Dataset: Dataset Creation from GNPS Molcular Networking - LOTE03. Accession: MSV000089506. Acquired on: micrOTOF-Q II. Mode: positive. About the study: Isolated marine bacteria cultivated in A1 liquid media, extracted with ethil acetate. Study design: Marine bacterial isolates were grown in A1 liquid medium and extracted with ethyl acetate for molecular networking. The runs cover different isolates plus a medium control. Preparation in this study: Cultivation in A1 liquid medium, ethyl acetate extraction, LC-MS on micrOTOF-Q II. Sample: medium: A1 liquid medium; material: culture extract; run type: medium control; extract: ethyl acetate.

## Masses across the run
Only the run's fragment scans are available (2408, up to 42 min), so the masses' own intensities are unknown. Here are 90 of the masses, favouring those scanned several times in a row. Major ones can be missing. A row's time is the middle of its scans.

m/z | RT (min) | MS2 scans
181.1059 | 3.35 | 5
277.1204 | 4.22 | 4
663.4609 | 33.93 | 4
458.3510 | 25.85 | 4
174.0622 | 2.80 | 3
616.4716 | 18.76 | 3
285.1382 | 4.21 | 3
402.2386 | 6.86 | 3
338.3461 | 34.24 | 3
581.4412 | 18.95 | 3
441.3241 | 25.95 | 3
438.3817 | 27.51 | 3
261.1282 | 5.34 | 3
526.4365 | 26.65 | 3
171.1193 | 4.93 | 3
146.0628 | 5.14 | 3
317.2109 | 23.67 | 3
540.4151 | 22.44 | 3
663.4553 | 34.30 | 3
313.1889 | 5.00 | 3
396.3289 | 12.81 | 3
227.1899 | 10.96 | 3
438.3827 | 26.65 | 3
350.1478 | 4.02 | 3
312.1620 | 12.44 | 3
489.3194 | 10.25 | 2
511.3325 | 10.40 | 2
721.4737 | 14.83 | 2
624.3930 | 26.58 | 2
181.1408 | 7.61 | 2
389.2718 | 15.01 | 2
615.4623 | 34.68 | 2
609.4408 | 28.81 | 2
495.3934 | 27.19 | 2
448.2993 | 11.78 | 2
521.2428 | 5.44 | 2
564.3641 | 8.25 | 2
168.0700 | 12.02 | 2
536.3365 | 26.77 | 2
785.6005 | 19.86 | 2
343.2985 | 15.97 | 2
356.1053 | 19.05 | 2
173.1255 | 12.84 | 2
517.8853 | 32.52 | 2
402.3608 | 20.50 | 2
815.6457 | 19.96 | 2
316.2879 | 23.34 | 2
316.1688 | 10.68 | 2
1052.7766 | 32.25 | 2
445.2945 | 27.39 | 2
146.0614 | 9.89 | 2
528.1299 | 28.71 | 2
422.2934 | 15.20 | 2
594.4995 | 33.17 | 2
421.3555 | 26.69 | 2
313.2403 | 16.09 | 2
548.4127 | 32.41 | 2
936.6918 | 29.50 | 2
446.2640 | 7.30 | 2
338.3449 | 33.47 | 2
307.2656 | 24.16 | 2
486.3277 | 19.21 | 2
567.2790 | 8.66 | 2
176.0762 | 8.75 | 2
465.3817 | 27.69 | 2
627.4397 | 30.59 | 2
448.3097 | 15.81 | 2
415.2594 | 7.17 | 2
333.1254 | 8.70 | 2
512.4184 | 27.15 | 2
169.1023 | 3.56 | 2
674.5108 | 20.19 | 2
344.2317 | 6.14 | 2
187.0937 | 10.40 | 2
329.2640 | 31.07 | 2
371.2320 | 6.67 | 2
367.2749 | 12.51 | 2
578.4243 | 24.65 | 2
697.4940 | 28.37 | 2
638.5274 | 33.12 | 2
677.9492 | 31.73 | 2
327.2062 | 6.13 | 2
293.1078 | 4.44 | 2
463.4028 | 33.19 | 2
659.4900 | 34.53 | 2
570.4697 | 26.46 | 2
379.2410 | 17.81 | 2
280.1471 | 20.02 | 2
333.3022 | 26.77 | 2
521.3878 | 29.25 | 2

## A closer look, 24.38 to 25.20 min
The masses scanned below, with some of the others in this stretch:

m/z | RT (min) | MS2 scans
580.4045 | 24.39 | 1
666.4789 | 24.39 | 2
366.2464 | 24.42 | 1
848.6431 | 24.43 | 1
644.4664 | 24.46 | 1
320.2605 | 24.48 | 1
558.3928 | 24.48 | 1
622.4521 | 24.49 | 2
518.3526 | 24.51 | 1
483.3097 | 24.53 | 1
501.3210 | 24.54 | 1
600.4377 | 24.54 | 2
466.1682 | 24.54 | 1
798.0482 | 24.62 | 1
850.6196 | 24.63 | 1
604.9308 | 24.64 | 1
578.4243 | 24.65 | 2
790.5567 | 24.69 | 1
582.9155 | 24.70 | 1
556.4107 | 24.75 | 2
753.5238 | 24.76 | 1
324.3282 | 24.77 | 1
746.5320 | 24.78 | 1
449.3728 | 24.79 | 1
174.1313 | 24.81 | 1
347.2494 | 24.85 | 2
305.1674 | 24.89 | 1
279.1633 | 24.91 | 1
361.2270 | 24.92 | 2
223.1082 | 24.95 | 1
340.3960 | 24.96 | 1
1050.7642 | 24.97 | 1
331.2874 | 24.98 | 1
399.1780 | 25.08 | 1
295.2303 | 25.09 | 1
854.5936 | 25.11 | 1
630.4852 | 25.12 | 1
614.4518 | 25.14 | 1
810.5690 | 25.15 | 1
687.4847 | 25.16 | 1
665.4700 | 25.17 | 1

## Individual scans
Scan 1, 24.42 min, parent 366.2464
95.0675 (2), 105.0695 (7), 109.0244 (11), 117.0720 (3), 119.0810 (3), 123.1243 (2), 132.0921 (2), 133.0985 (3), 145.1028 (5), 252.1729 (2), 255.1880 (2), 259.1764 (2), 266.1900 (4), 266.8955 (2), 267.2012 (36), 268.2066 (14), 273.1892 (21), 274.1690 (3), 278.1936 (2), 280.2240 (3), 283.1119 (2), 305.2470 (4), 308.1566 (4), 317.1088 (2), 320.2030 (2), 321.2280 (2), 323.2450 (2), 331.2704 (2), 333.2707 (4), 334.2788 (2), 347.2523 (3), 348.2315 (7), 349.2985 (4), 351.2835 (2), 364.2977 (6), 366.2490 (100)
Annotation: Precursor loses H2O to 348.2315. By mass alone: 119.0810 C4H11N2O2+, 105.0695 C8H9+.

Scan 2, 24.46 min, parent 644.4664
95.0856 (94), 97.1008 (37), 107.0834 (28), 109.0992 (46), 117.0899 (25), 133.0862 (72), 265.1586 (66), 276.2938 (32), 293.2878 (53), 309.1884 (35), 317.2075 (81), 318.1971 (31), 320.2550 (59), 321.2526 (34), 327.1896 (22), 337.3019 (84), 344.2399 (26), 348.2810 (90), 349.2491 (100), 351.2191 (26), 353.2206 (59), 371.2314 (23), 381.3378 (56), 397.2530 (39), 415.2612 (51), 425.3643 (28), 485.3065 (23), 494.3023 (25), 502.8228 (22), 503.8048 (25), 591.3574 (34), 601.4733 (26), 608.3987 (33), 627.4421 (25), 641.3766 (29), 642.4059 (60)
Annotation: By mass alone: 97.1008 C7H13+, 95.0856 C7H11+.

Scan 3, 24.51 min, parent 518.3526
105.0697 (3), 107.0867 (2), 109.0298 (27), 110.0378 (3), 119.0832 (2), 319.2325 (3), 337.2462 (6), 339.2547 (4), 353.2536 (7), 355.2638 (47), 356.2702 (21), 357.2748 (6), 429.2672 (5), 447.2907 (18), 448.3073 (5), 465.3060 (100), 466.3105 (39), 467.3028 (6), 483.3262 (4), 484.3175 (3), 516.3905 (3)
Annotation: Composition C30H48NO6+; not identified further. Confidence 0.99. Class: Steroids and steroid derivatives.
Assigned peaks: 355.2638 C24H35O2+; 356.2702 C24H36O2+•; 447.2907 C30H39O3+; 448.3073 C26H42NO5+ (loss of C4H6O); 465.3060 C26H43NO6+•

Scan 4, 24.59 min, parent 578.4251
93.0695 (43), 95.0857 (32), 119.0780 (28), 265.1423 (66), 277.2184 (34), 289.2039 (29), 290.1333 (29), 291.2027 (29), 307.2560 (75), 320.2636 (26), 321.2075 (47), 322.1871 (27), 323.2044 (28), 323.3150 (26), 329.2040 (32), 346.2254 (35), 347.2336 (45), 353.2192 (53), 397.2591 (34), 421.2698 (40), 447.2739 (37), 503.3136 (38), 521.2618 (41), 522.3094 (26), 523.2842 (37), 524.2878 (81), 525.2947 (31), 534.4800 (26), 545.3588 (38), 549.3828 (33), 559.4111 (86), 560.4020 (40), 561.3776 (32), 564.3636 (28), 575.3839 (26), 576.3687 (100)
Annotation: By mass alone: 95.0857 C7H11+, 93.0695 C7H9+.

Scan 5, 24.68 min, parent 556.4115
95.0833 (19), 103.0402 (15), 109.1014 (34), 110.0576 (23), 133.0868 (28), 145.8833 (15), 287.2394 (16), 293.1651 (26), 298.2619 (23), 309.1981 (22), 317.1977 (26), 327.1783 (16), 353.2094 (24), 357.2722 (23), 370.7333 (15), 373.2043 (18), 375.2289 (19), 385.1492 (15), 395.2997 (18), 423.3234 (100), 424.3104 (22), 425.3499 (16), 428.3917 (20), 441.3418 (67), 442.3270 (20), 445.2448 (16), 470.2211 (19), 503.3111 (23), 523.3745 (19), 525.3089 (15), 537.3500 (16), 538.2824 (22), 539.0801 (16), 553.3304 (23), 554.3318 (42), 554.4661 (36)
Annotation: By mass alone: 133.0868 C6H13O3+, 109.1014 C8H13+.

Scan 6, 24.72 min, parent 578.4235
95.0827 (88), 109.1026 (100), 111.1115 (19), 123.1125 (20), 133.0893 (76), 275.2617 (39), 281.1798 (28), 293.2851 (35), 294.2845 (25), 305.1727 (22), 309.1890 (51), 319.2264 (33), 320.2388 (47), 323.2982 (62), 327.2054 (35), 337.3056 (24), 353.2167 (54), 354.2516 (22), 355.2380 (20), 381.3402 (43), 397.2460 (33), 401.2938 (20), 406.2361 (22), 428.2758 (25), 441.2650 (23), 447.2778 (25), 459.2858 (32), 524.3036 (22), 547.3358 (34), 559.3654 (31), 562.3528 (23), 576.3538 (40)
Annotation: Ion formula probably C30H61NO7P+.

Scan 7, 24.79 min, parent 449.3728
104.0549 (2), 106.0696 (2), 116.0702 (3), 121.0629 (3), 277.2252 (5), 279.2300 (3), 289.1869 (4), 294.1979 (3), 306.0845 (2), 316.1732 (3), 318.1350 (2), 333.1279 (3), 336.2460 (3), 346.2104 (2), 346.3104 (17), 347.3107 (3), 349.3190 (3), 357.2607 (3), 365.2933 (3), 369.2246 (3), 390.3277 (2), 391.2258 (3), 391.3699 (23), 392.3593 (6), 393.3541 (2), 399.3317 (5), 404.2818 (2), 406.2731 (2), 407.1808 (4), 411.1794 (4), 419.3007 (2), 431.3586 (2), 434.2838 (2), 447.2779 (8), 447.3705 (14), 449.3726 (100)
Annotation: Precursor loses H2O to 431.3586. By mass alone: 116.0702 C5H10NO2+.

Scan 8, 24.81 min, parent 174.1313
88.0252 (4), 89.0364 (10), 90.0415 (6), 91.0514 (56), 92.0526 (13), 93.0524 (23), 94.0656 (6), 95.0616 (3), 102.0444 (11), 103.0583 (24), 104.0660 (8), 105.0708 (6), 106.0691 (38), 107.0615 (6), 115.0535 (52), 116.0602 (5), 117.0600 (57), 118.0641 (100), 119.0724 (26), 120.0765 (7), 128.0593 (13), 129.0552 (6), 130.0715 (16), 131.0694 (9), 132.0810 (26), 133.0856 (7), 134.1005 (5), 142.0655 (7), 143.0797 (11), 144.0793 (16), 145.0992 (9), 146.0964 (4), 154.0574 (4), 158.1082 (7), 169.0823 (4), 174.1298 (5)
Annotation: Ion formula probably C9H20NS+. The call may need more than this one scan. Some main peaks are unassigned, so the spectrum may be mixed.

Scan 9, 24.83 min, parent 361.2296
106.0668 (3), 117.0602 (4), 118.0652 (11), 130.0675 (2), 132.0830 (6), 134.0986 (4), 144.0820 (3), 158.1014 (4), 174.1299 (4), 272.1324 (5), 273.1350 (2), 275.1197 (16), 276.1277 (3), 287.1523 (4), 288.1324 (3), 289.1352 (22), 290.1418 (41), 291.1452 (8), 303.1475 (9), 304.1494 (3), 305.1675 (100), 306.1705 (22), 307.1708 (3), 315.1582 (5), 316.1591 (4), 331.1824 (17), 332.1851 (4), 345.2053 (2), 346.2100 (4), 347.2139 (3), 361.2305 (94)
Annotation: Tentative formulas, best first: C24H29N2O+ 0.75. Top candidate: [M+H]+ of C24H28N2O. Under C24H29N2O+: fragment formulas: 331.1824 C22H23N2O+, 305.1675 C20H21N2O+, 303.1475 C20H19N2O+, 289.1352 C19H17N2O+, 275.1197 C18H15N2O+, 118.0652 C8H8N+.

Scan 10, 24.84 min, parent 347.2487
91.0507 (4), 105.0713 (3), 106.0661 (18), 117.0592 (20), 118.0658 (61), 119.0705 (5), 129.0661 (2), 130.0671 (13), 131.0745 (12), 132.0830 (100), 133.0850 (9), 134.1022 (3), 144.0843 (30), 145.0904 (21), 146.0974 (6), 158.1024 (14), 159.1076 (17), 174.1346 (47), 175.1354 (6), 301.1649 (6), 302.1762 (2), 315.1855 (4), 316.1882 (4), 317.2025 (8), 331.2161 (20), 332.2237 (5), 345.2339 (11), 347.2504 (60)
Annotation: By mass alone: 146.0974 C10H12N+, 118.0658 C8H8N+, 106.0661 C7H8N+.

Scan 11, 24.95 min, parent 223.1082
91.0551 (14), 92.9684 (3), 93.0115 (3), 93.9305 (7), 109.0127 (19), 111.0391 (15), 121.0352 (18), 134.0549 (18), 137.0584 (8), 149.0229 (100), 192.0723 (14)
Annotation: By mass alone: 91.0551 C7H7+. Tentative formulas, best first: C11H15N2O3+ 0.09.

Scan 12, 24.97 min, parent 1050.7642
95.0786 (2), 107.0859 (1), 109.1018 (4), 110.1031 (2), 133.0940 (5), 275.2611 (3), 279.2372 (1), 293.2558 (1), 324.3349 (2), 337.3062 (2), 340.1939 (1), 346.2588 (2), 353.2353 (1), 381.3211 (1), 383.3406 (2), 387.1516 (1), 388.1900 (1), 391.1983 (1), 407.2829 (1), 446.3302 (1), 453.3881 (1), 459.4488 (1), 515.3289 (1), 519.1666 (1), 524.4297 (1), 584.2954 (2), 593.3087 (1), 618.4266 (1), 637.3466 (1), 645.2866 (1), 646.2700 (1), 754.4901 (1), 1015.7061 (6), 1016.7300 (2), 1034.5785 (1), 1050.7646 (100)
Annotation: By mass alone: 109.1018 C8H13+, 107.0859 C8H11+.

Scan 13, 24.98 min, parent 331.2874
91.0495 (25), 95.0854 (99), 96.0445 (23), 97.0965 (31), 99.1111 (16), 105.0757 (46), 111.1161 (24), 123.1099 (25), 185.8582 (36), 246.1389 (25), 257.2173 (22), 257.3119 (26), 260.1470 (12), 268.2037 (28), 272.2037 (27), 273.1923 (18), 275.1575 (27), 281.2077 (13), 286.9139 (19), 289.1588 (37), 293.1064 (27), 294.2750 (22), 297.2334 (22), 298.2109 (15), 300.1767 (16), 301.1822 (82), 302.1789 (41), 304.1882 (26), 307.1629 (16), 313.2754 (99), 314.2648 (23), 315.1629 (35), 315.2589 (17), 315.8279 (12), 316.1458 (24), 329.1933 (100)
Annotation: Ion formula probably C19H39O4+. Some main peaks are unassigned, so the spectrum may be mixed.

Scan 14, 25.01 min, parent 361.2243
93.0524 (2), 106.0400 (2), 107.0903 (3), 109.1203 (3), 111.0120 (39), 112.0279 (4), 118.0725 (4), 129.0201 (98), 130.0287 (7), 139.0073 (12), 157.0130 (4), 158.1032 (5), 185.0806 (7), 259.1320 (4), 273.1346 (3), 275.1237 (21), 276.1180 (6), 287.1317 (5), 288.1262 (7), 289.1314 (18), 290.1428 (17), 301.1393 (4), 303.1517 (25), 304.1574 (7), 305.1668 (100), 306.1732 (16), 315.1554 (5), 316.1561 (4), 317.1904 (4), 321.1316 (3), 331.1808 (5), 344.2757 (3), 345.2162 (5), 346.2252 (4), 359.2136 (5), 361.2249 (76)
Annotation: Ion formula probably C18H33O7+. Some main peaks are unassigned, so the spectrum may be mixed.

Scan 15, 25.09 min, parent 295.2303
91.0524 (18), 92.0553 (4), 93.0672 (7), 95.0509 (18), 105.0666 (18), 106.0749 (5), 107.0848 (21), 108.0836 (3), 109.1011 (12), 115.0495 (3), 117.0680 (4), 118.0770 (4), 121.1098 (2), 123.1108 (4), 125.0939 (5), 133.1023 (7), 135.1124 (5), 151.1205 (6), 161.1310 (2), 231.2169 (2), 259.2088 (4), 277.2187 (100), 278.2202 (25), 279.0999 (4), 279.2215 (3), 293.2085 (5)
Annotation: Precursor loses H2O to 277.2187.

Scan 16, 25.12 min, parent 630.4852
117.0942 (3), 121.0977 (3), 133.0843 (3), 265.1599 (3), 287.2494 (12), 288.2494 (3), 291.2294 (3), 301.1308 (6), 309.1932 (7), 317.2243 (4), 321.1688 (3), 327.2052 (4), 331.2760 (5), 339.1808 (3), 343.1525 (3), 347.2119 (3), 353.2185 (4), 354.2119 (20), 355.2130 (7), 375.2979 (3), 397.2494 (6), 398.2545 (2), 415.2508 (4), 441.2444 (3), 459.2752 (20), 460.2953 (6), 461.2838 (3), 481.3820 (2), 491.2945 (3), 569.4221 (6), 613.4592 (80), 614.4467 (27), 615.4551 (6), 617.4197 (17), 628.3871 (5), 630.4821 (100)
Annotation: Formula C35H65N3O5 ([M+Na]+), rings plus double bonds: 5. No structure assigned.
Assigned peaks: 121.0977 C4H13N2O2+; 265.1599 C19H21O+; 287.2494 C19H31N2+; 331.2760 C21H35N2O+; 569.4221 C34H58NaO5+ (loss of CH7N3); 613.4592 C35H62N2NaO5+ (loss of NH3); 614.4467 C34H61N3NaO5+ (loss of CH4); 630.4821 C35H65N3NaO5+ precursor

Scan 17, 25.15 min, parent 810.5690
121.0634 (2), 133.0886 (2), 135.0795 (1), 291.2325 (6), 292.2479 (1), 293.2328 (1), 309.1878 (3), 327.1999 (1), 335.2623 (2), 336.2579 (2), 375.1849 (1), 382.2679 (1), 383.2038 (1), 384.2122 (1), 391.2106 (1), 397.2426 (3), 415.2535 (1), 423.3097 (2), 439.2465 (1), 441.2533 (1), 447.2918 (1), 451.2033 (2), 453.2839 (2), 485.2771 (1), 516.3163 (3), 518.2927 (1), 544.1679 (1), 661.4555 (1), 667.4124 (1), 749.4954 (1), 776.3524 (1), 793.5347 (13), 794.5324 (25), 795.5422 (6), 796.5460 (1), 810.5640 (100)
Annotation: Ion formula probably C41H80NO14+. Confidence 0.89.
Assigned peaks: 135.0795 C9H11O+; 291.2325 C19H31O2+; 292.2479 C15H34NO4+; 293.2328 C15H33O5+; 375.1849 C14H31O11+; 391.2106 C22H31O6+; 397.2426 C18H37O9+; 415.2535 C18H39O10+; 423.3097 C25H43O5+; 439.2465 C27H35O5+; 451.2033 C16H35O14+; 661.4555 C35H65O11+; 793.5347 C41H77O14+ (loss of NH3); 794.5324 C40H76NO14+ (loss of CH4); 810.5640 C41H80NO14+ precursor

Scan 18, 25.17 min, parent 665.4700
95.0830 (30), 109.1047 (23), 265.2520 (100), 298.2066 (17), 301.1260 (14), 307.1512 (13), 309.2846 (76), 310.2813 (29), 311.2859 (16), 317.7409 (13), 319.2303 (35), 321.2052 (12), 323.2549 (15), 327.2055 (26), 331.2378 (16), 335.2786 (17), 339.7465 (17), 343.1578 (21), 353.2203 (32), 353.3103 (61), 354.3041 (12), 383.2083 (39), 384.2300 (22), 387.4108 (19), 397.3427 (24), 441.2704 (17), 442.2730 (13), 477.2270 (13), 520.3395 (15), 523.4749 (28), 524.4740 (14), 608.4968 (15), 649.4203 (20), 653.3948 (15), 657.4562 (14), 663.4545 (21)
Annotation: Ion formula probably C36H66NaO9+. The call may need more than this one scan.

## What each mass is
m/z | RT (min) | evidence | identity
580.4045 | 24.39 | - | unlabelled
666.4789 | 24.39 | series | probably a PEG-type polymer or detergent, in a series with steps of C2H4O
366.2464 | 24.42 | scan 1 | unlabelled
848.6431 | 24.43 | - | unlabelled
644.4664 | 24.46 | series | probably a PEG-type polymer or detergent, in a series with steps of C2H4O
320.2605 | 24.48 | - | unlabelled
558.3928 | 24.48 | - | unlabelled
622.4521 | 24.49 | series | probably a PEG-type polymer or detergent, in a series with steps of C2H4O
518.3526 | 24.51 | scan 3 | C30H48NO6+
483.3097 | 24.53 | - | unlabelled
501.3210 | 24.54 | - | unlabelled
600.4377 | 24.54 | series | probably a PEG-type polymer or detergent, in a series with steps of C2H4O
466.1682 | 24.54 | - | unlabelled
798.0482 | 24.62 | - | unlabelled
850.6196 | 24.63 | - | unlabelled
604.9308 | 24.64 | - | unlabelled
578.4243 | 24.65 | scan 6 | tentatively C30H61NO7P+, in a PEG-type series, so probably a contaminant
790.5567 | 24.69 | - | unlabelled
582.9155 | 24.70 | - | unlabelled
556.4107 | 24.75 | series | probably a PEG-type polymer or detergent, in a series with steps of C2H4O
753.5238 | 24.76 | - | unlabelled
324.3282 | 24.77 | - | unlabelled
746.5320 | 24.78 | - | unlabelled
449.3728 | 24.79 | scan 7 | unlabelled
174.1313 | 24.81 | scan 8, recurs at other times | tentatively C9H20NS+ (the spectrum may be mixed) (perhaps background, or a peak's tail)
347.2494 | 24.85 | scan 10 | unlabelled
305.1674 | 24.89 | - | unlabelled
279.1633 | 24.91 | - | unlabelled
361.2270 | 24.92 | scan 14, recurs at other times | tentatively C18H33O7+ (the spectrum may be mixed) (perhaps background, or a peak's tail)
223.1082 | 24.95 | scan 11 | unlabelled
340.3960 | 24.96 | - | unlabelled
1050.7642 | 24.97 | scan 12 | unlabelled
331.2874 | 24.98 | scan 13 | tentatively C19H39O4+ (the spectrum may be mixed)
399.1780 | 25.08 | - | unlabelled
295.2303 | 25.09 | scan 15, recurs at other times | unlabelled (perhaps background, or a peak's tail)
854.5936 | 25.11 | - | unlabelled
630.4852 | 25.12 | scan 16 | probably C35H65N3O5 [M+Na]+
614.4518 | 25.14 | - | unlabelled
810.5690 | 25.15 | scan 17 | tentatively C41H80NO14+
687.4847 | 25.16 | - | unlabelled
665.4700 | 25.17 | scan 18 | tentatively C36H66NaO9+